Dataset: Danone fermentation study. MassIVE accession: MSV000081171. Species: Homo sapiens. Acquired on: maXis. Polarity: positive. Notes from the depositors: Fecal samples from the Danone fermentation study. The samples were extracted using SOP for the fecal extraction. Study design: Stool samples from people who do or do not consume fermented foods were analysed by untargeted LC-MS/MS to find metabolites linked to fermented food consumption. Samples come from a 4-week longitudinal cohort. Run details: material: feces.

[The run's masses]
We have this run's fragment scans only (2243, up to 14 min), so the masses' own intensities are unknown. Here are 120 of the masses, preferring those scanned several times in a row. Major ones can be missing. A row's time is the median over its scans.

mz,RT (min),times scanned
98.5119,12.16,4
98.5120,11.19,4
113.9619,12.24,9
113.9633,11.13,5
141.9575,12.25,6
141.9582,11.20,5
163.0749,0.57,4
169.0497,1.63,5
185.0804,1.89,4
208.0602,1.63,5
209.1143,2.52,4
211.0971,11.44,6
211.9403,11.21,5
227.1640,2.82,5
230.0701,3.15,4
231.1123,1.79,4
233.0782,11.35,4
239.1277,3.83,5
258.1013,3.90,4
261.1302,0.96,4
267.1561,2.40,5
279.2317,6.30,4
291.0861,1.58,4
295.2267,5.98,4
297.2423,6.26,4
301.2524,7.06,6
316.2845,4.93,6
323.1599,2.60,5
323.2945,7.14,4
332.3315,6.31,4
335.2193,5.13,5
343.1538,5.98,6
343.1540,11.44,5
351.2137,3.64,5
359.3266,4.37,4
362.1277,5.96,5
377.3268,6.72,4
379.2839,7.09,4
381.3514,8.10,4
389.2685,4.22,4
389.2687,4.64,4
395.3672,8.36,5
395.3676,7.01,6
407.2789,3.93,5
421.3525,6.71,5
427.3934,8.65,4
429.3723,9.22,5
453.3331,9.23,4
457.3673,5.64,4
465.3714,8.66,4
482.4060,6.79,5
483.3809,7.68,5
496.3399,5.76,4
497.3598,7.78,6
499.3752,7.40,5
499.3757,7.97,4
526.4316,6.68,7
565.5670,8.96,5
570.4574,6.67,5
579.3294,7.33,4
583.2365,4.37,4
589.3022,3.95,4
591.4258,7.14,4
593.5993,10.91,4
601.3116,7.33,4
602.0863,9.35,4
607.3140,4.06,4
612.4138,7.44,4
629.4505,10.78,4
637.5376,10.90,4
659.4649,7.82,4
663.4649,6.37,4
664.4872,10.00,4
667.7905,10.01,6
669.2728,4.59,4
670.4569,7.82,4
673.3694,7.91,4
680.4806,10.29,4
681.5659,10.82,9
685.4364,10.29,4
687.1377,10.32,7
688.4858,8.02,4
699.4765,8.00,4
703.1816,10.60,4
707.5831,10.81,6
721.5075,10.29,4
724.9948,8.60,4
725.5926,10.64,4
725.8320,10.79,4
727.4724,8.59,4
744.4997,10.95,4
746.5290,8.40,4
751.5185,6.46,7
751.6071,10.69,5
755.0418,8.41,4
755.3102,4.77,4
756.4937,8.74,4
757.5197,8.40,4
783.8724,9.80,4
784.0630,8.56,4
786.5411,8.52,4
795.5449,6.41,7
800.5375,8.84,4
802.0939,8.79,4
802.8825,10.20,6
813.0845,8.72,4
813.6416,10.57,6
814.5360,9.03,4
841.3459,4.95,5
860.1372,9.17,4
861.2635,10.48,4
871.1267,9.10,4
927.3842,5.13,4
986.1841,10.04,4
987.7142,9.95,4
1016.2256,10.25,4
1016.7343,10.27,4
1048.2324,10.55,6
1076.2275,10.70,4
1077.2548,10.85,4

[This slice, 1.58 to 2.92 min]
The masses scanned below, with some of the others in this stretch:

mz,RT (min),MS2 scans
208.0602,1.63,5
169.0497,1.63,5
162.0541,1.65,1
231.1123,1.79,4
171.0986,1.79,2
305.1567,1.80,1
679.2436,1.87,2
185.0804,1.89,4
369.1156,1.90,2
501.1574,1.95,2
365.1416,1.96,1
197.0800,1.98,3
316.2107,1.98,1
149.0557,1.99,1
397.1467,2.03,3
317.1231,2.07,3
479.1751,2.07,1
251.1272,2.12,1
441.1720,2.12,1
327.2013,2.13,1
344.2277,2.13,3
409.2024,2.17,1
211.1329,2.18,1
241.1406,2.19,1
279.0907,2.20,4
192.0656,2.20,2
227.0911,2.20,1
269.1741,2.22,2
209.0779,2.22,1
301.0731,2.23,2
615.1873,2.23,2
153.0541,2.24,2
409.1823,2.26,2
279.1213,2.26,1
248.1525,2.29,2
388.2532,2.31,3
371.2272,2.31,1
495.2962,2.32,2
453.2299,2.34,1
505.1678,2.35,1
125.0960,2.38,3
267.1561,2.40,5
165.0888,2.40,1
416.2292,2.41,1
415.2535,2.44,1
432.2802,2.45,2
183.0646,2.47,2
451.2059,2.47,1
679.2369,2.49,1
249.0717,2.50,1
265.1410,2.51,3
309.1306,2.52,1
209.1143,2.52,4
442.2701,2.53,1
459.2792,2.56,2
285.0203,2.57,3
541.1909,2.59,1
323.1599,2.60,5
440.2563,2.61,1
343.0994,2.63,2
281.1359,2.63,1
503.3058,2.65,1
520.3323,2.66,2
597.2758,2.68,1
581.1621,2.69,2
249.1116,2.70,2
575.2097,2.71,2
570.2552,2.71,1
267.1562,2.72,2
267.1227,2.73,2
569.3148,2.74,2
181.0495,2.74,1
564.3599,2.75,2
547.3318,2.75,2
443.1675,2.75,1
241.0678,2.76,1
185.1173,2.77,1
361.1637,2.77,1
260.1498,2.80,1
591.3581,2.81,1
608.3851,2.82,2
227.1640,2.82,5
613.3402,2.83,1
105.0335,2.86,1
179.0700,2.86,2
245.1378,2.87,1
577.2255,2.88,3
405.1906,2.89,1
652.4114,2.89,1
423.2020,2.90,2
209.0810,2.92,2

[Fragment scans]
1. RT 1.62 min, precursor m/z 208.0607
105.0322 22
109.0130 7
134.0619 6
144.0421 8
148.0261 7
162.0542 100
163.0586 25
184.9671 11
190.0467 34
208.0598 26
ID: C10H10NO4+; most likely C10H9NO4 as [M+H]+. No structure assigned. This scan alone may not settle the call. Estimated probability 0.88.
Peaks: m/z 162.0542 C9H8NO2+ (CH2O2 lost); m/z 208.0598 precursor

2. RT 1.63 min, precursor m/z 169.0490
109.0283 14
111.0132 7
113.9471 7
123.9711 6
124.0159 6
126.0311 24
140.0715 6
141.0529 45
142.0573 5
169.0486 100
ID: Tentative composition C8H9O4+.

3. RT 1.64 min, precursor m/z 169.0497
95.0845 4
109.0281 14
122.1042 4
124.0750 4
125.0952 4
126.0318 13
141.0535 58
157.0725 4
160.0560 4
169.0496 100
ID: [M+H]+ of C8H8O4; a weak lead is 2,6-Dimethoxyquinone, COC1=CC(=O)C=C(OC)C1=O or something close to it. Estimated probability 0.60.
Ranked candidates for C8H8O4 [M+H]+: 2,6-Dimethoxyquinone, COC1=CC(=O)C=C(OC)C1=O (39%); none of these (61%)
Peaks: m/z 109.0281 C6H5O2+ (C2H4O2 lost); m/z 126.0318 C6H6O3+•; m/z 141.0535 C7H9O3+ (CO lost); m/z 169.0496 precursor

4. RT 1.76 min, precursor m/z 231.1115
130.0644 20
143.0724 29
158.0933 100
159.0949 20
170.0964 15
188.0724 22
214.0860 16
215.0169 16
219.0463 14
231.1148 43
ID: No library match. Formula: undetermined. Fragments with one fitting formula: 170.0964 C12H12N+, 130.0644 C9H8N+. Commonly read as 130.0644 (indole methylene), though other structures fit.

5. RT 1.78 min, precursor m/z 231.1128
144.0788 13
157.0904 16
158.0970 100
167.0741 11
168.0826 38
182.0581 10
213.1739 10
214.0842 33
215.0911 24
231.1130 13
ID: C13H15N2O2+; most likely C13H14N2O2 as [M+H]+. No structure assigned.

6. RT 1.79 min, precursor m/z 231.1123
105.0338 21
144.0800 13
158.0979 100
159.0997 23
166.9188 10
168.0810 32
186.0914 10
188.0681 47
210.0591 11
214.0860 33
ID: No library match. Formula: undetermined. Neutral losses: NH3 to 214.0860, CH3NO to 186.0914. Fragments with one fitting formula: 168.0810 C12H10N+, 144.0800 C10H10N+.

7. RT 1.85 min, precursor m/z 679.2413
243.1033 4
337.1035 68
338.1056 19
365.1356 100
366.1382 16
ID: Tentative composition C35H35N8O5S+. This scan alone may not settle the call. Estimated probability 0.58.
Ranked candidates for C35H34N8O5S [M+H]+: [C-]#[N+]C(=Cc1cc2c(s1)-c1ccc(N(C)CCOC(=O)NCc3ccc(COc4nc(N)nc5nc[nH]c45)cc3)cc1C2(C)C)C(=O)OC (17%); COC(=O)C(C#N)=Cc1cc2c(s1)-c1ccc(N(C)CCOC(=O)NCc3ccc(COc4nc(N)nc5nc[nH]c45)cc3)cc1C2(C)C (8%); none of these (75%)

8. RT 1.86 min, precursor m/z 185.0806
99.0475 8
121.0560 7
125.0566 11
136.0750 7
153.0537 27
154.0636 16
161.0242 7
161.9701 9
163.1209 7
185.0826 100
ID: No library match. Formula: undetermined. Neutral losses: CH4O to 153.0537.

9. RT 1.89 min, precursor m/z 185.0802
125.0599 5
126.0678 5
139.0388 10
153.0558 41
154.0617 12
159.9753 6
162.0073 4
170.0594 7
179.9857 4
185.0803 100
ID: Tentative composition C9H13O4+.

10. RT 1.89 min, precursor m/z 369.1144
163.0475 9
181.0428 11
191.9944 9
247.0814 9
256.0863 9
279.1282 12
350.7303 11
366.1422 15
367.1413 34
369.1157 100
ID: Tentative composition C15H22NaO9+. Another ion of the same compound would help confirm this.

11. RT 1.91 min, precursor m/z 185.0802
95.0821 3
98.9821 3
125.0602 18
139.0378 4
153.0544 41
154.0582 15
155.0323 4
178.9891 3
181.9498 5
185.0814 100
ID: C9H13O4+; most likely C9H12O4 as [M+H]+. No structure assigned. Estimated probability 0.86.
Ranked candidates for C9H12O4 [M+H]+: 3,4,5-Trimethoxyphenol, COc1cc(O)cc(OC)c1OC (22%); none of these (78%)
Peaks: m/z 125.0602 C7H9O2+ (C2H4O2 lost); m/z 139.0378 C7H7O3+ (C2H6O lost); m/z 153.0544 C8H9O3+ (CH4O lost); m/z 185.0814 precursor

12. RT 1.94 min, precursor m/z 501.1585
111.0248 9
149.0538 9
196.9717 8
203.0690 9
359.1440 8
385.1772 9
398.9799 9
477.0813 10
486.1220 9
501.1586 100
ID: Tentative composition C20H30NaO13+. This scan alone may not settle the call.

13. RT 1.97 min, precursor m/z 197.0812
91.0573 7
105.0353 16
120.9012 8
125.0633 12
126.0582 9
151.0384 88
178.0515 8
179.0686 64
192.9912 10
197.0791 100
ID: Ion formula C10H13O4+; adduct and structure open. This scan alone may not settle the call.

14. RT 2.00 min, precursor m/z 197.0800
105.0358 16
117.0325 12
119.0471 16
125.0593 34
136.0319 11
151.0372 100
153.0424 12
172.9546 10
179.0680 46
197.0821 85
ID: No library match. Formula: undetermined. Neutral losses: C2H6O to 151.0372. Fragments with one fitting formula: 125.0593 C7H9O2+.

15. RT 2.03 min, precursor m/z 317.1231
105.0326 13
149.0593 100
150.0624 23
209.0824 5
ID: C14H21O8+; most likely C14H20O8 as [M+H]+. No structure assigned. This scan alone may not settle the call. Estimated probability 0.83.
Peaks: m/z 105.0326 C7H5O+; m/z 149.0593 C9H9O2+ (C5H12O6 lost)

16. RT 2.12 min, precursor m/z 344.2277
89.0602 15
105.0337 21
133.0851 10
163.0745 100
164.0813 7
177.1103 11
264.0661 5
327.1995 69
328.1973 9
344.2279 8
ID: [M+NH4]+ of C14H30O8, probably heptaethylene glycol, OCCOCCOCCOCCOCCOCCOCCO. Estimated probability 0.89.
Ranked candidates for C14H30O8 [M+NH4]+: heptaethylene glycol, OCCOCCOCCOCCOCCOCCOCCO (89%); none of these (11%)
Peaks: m/z 89.0602 C4H9O2+ (piece *CCOCCO); m/z 105.0337 C7H5O+; m/z 133.0851 C6H13O3+ (piece *CCOCCOCCO); m/z 163.0745 C10H11O2+; m/z 328.1973 C13H30NO8+ (CH4 lost); m/z 344.2279 precursor

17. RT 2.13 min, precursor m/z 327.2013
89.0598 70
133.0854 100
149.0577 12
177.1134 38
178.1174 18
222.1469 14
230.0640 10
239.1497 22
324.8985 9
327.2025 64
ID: Comes out with scan 16, and together they fit one molecule, C14H30O8, as [M+NH4]+ there and [M+H]+ here. C14H30O8, seen as [M+H]+; assigned to heptaethylene glycol, OCCOCCOCCOCCOCCOCCOCCO. Estimated probability 1.00. Class: Organooxygen compounds.
Ranked candidates for C14H30O8 [M+H]+: heptaethylene glycol, OCCOCCOCCOCCOCCOCCOCCO (100%); none of these (0%)
Peaks: m/z 89.0598 C4H9O2+ (piece *CCOCCO); m/z 133.0854 C6H13O3+ (piece *CCOCCOCCO); m/z 327.2025 precursor

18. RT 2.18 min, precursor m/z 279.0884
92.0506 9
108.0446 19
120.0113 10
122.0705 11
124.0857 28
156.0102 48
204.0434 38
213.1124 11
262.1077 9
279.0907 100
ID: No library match. Formula: undetermined. Fragments with one fitting formula: 108.0446 C6H6NO+.

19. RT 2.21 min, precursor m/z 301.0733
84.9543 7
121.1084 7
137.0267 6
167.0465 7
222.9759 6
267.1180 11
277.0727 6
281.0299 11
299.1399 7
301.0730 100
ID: Tentative composition C16H14ClN2O2+. This scan alone may not settle the call.

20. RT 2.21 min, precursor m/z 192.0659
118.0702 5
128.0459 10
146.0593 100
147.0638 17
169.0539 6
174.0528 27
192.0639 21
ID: Tentatively (2-oxo-2,3-dihydro-1H-indol-3-yl)acetic acid, O=C(O)CC1C(O)=Nc2ccccc21 (C10H9NO3, [M+H]+). This scan alone may not settle the call. Estimated probability 0.56.
Ranked candidates for C10H9NO3 [M+H]+: (2-oxo-2,3-dihydro-1H-indol-3-yl)acetic acid, O=C(O)CC1C(O)=Nc2ccccc21 (56%); 5-hydroxyindole-3-acetic acid, O=C(O)Cc1c[nH]c2ccc(O)cc12 (4%); none of these (40%)
Peaks: m/z 146.0593 C9H8NO+ (CH2O2 lost); m/z 192.0639 precursor

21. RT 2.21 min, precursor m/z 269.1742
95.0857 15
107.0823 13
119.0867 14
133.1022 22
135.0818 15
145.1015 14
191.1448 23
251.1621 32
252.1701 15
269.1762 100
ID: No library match. Formula: undetermined. Fragments with one fitting formula: 95.0857 C7H11+.

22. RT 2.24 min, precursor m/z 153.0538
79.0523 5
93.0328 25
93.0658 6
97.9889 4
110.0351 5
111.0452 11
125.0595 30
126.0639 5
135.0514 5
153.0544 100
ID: Ion formula C8H9O3+; adduct and structure open. This scan alone may not settle the call.

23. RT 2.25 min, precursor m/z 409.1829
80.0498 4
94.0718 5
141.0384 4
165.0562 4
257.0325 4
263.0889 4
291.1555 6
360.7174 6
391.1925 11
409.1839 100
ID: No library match. Formula: undetermined. Fragments with one fitting formula: 80.0498 C5H6N+.

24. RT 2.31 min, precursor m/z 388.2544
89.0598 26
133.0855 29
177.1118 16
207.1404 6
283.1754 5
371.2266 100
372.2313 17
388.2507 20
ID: [M+NH4]+ of C16H34O9, probably Octaethylene glycol, OCCOCCOCCOCCOCCOCCOCCOCCO. Estimated probability 0.88. Class: Organooxygen compounds.
Ranked candidates for C16H34O9 [M+NH4]+: Octaethylene glycol, OCCOCCOCCOCCOCCOCCOCCOCCO (88%); none of these (12%)
Peaks: m/z 89.0598 C4H9O2+ (piece *CCOCCO); m/z 133.0855 C6H13O3+ (piece *CCOCCOCCO); m/z 177.1118 C8H17O4+ (piece *CCOCCOCCOCCO); m/z 283.1754 C12H27O7+ (piece *OCCOCCOCCOCCOCCOCCO); m/z 371.2266 C16H35O9+ (NH3 lost); m/z 388.2507 precursor

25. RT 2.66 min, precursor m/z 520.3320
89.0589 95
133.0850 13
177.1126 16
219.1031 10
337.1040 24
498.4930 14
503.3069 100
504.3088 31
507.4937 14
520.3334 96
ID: [M+NH4]+ of C22H46O12, probably undecaethylene glycol, OCCOCCOCCOCCOCCOCCOCCOCCOCCOCCOCCO. Estimated probability 0.83.
Ranked candidates for C22H46O12 [M+NH4]+: undecaethylene glycol, OCCOCCOCCOCCOCCOCCOCCOCCOCCOCCOCCO (83%); none of these (17%)
Peaks: m/z 89.0589 C4H9O2+ (piece *CCOCCO); m/z 133.0850 C6H13O3+ (piece *CCOCCOCCO); m/z 177.1126 C8H17O4+ (piece *CCOCCOCCOCCO); m/z 219.1031 C16H13N+•; m/z 503.3069 C22H47O12+ (NH3 lost); m/z 520.3334 precursor

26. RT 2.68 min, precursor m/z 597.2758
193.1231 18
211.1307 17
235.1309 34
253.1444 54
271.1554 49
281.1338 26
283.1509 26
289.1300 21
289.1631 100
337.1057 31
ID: Tentative composition C26H45O15+. This scan alone may not settle the call.

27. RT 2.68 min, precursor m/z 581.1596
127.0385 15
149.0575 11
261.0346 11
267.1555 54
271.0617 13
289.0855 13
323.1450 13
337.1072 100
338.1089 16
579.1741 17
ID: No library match. Formula: undetermined. Fragments with one fitting formula: 127.0385 C6H7O3+.

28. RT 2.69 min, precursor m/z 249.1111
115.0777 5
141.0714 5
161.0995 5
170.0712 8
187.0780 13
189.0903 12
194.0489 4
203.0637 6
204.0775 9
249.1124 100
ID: Ion formula C14H17O4+; adduct and structure open. This scan alone may not settle the call.

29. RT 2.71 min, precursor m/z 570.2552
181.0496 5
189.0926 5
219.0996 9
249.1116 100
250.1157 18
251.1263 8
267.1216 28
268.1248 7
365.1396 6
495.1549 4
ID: C27H40NO12+; most likely C27H36O12 as [M+NH4]+. No structure assigned. Estimated probability 0.94. Class: Lignan glycosides.
Peaks: m/z 181.0496 C9H9O4+; m/z 249.1116 C14H17O4+; m/z 267.1216 C14H19O5+

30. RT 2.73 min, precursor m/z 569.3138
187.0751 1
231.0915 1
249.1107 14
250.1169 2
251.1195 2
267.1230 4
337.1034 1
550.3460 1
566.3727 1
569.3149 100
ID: Ion formula C24H50NaO13+; adduct and structure open. Another ion of the same compound would help confirm this.

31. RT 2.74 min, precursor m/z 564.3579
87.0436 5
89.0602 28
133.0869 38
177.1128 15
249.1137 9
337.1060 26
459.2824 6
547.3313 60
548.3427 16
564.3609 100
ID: [M+NH4]+ of C24H50O13, probably dodecaethylene glycol, OCCOCCOCCOCCOCCOCCOCCOCCOCCOCCOCCOCCO. Estimated probability 0.74.
Ranked candidates for C24H50O13 [M+NH4]+: dodecaethylene glycol, OCCOCCOCCOCCOCCOCCOCCOCCOCCOCCOCCOCCO (74%); none of these (26%)
Peaks: m/z 87.0436 C4H7O2+; m/z 89.0602 C4H9O2+ (piece *CCOCCO); m/z 177.1128 C8H17O4+ (piece *CCOCCOCCOCCO); m/z 249.1137 C17H15NO+•; m/z 547.3313 C24H51O13+ (NH3 lost); m/z 564.3609 precursor

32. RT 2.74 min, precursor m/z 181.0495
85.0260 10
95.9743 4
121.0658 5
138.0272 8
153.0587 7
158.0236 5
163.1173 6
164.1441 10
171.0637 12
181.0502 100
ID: Ion formula C9H9O4+; adduct and structure open. This scan alone may not settle the call.

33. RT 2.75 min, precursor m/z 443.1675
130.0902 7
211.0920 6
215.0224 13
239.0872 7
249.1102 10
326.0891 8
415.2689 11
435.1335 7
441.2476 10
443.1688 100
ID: Tentative composition C22H28NaO8+. This scan alone may not settle the call.

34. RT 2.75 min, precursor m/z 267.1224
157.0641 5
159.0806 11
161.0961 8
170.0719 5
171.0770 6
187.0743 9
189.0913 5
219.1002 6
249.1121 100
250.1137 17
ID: C14H19O5+; most likely C14H18O5 as [M+H]+. No structure assigned. Estimated probability 0.89.
Peaks: m/z 157.0641 C11H9O+; m/z 159.0806 C11H11O+ (C3H8O4 lost); m/z 161.0961 C11H13O+ (C3H6O4 lost); m/z 187.0743 C12H11O2+; m/z 189.0913 C12H13O2+ (C2H6O3 lost); m/z 249.1121 C14H17O4+ (H2O lost)

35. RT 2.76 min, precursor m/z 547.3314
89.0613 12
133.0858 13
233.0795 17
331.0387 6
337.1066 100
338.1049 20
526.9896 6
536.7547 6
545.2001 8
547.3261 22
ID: Elutes with scan 31, and together they fit one molecule, C24H50O13, as [M+NH4]+ there and [M+H]+ here. So this ion is probably C24H51O13+.

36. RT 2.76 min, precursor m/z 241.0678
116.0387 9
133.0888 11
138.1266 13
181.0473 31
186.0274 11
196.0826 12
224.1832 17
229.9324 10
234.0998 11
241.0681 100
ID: Tentative composition C9H14NaO6+.

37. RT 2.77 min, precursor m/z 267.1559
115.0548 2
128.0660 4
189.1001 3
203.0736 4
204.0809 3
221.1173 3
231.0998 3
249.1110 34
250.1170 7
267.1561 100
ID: Ion formula C13H24NaO4+; adduct and structure open. This scan alone may not settle the call.

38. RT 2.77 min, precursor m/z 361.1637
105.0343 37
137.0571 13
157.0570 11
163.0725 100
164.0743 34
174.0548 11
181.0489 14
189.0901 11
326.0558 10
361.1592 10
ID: Ion formula C20H25O6+; adduct and structure open. This scan alone may not settle the call. Some main peaks are unassigned, so the spectrum may be mixed.

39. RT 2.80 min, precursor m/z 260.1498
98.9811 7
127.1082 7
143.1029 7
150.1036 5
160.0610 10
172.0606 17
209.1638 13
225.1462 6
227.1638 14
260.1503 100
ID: Tentative composition C13H18N5O+. This scan alone may not settle the call.

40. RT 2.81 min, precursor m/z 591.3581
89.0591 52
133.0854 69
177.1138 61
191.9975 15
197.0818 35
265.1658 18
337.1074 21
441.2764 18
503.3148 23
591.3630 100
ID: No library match. Formula: undetermined. Fragments with one fitting formula: 133.0854 C6H13O3+, 89.0591 C4H9O2+. Commonly read as 133.0854 (polyethylene glycol unit), 89.0591 (polyethylene glycol unit), though other structures fit.

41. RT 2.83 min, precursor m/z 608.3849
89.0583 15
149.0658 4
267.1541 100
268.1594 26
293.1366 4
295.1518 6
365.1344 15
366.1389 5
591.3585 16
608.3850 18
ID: Ion formula C26H58NO14+; adduct and structure open. This scan alone may not settle the call. Some main peaks are unassigned, so the spectrum may be mixed.

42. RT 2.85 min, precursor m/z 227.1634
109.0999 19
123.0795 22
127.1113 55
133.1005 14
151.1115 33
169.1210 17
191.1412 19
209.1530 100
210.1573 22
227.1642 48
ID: C13H23O3+; most likely C13H22O3 as [M+H]+. No structure assigned. This scan alone may not settle the call. Estimated probability 0.90.
Peaks: m/z 123.0795 C8H11O+ (C5H12O2 lost); m/z 127.1113 C8H15O+ (C5H8O2 lost); m/z 133.1005 C10H13+; m/z 151.1115 C10H15O+ (C3H8O2 lost); m/z 209.1530 C13H21O2+ (H2O lost); m/z 227.1642 precursor

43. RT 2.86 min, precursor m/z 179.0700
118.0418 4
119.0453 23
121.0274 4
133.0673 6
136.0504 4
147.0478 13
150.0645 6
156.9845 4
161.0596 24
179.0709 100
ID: C10H11O3+; most likely C10H10O3 as [M+H]+. No structure assigned.

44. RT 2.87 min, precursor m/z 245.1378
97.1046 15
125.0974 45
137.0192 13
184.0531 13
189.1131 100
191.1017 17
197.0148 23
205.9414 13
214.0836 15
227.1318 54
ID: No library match. Formula: undetermined.

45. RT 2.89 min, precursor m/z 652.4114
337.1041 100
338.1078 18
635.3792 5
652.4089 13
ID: Tentative composition C28H62NO15+. This scan alone may not settle the call.

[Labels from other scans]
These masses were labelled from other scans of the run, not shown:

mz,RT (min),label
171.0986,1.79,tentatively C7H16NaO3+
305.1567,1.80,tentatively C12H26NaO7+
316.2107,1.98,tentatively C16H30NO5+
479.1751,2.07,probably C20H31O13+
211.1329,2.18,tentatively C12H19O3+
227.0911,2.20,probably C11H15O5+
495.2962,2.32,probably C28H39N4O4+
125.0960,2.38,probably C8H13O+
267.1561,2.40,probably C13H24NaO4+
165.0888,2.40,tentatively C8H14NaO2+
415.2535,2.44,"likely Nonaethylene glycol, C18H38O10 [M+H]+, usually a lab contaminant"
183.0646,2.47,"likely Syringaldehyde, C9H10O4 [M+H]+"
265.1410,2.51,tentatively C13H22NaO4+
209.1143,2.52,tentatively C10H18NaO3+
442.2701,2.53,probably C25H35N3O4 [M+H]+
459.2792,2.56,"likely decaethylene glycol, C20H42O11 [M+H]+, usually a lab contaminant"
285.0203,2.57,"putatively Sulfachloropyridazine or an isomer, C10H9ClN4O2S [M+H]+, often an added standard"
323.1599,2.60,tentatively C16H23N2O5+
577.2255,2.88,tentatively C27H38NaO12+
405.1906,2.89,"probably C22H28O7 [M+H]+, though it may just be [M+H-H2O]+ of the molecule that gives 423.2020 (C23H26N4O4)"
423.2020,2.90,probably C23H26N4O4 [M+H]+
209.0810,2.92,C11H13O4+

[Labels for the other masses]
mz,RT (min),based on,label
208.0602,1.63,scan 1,probably C10H9NO4 [M+H]+
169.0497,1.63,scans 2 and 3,"tentatively 2,6-Dimethoxyquinone or an isomer, C8H8O4 [M+H]+"
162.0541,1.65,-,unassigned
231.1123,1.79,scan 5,probably C13H14N2O2 [M+H]+
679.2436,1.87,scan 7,tentatively C35H35N8O5S+
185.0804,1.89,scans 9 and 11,probably C9H12O4 [M+H]+
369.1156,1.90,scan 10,tentatively C15H22NaO9+
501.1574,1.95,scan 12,tentatively C20H30NaO13+
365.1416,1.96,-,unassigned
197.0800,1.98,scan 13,probably C10H13O4+
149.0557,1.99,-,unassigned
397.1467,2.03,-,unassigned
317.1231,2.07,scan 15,probably C14H20O8 [M+H]+
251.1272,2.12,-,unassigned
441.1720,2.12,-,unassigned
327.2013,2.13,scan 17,"heptaethylene glycol, C14H30O8 [M+H]+, usually a lab contaminant"
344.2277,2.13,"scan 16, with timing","probably [M+NH4]+ of the molecule that gives 327.2013 (heptaethylene glycol), usually a lab contaminant"
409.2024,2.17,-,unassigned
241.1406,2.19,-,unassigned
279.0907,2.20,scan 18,unassigned
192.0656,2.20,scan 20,"tentatively (2-oxo-2,3-dihydro-1H-indol-3-yl)acetic acid, C10H9NO3 [M+H]+"
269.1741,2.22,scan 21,unassigned
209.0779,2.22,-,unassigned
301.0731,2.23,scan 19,tentatively C16H14ClN2O2+
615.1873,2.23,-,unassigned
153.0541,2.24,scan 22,probably C8H9O3+
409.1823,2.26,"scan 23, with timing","probably [M+K]+ of the molecule that gives 388.2532 (likely Octaethylene glycol), usually a lab contaminant"
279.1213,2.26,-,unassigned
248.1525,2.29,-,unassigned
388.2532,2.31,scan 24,"likely Octaethylene glycol, C16H34O9 [M+NH4]+, usually a lab contaminant"
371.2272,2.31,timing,"probably [M+H]+ of the molecule that gives 388.2532 (likely Octaethylene glycol), usually a lab contaminant"
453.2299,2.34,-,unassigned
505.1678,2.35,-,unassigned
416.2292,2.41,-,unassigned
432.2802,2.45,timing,"probably [M+NH4]+ of the molecule that gives 415.2535 (likely Nonaethylene glycol), usually a lab contaminant"
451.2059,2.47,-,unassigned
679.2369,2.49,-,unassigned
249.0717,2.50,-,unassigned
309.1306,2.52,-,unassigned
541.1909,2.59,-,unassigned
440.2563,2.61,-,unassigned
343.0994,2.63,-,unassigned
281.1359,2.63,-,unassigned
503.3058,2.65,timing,"probably [M+H]+ of the molecule that gives 520.3323 (likely undecaethylene glycol), usually a lab contaminant"
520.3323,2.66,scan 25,"likely undecaethylene glycol, C22H46O12 [M+NH4]+, usually a lab contaminant"
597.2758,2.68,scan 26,tentatively C26H45O15+
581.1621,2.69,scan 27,unassigned
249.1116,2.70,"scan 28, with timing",probably [M+H-H2O]+ of the molecule that gives 267.1227 (C14H18O5)
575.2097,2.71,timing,probably [M+Na]+ of the molecule that gives 570.2552 (C27H36O12)
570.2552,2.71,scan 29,probably C27H36O12 [M+NH4]+
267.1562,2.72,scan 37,probably C13H24NaO4+
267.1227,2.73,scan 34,probably C14H18O5 [M+H]+
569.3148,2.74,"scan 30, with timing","probably [M+Na]+ of the molecule that gives 564.3599 (likely dodecaethylene glycol), usually a lab contaminant"
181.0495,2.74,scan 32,probably C9H9O4+
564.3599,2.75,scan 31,"likely dodecaethylene glycol, C24H50O13 [M+NH4]+, usually a lab contaminant"
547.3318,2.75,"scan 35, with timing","probably [M+H]+ of the molecule that gives 564.3599 (likely dodecaethylene glycol), usually a lab contaminant"
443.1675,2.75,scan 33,tentatively C22H28NaO8+
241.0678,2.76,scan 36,tentatively C9H14NaO6+
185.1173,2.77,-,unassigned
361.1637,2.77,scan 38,probably C20H25O6+ (the spectrum may be mixed)
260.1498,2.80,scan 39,tentatively C13H18N5O+
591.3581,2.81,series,"probably a PEG-type polymer or detergent, one of a series 44.026 Da apart in neutral mass"
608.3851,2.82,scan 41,"probably C26H58NO14+ (the spectrum may be mixed), in a PEG-type series, so probably a contaminant"
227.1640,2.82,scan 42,probably C13H22O3 [M+H]+
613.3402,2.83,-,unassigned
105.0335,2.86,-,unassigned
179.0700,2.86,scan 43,probably C10H10O3 [M+H]+
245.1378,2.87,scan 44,unassigned
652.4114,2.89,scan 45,"tentatively C28H62NO15+, in a PEG-type series, so probably a contaminant"

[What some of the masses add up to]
- At 2.13 min, 2 masses probably come from one molecule, heptaethylene glycol (C14H30O8), usually a lab contaminant: 327.2013 [M+H]+ and 344.2277 [M+NH4]+.
- At 2.31 min, 3 masses probably come from one molecule, likely Octaethylene glycol (C16H34O9), usually a lab contaminant: 388.2532 [M+NH4]+, 371.2272 [M+H]+ and 409.1823 [M+K]+.
- At 2.44 min, 2 masses probably come from one molecule, likely Nonaethylene glycol (C18H38O10), usually a lab contaminant: 415.2535 [M+H]+ and 432.2802 [M+NH4]+.
- At 2.66 min, 2 masses probably come from one molecule, likely undecaethylene glycol (C22H46O12), usually a lab contaminant: 520.3323 [M+NH4]+ and 503.3058 [M+H]+.
- At 2.71 min, 2 masses probably come from one molecule, C27H36O12: 570.2552 [M+NH4]+ and 575.2097 [M+Na]+.
- At 2.73 min, 2 masses probably come from one molecule, C14H18O5: 267.1227 [M+H]+ and 249.1116 [M+H-H2O]+.
- At 2.75 min, 3 masses probably come from one molecule, likely dodecaethylene glycol (C24H50O13), usually a lab contaminant: 564.3599 [M+NH4]+, 547.3318 [M+H]+ and 569.3148 [M+Na]+.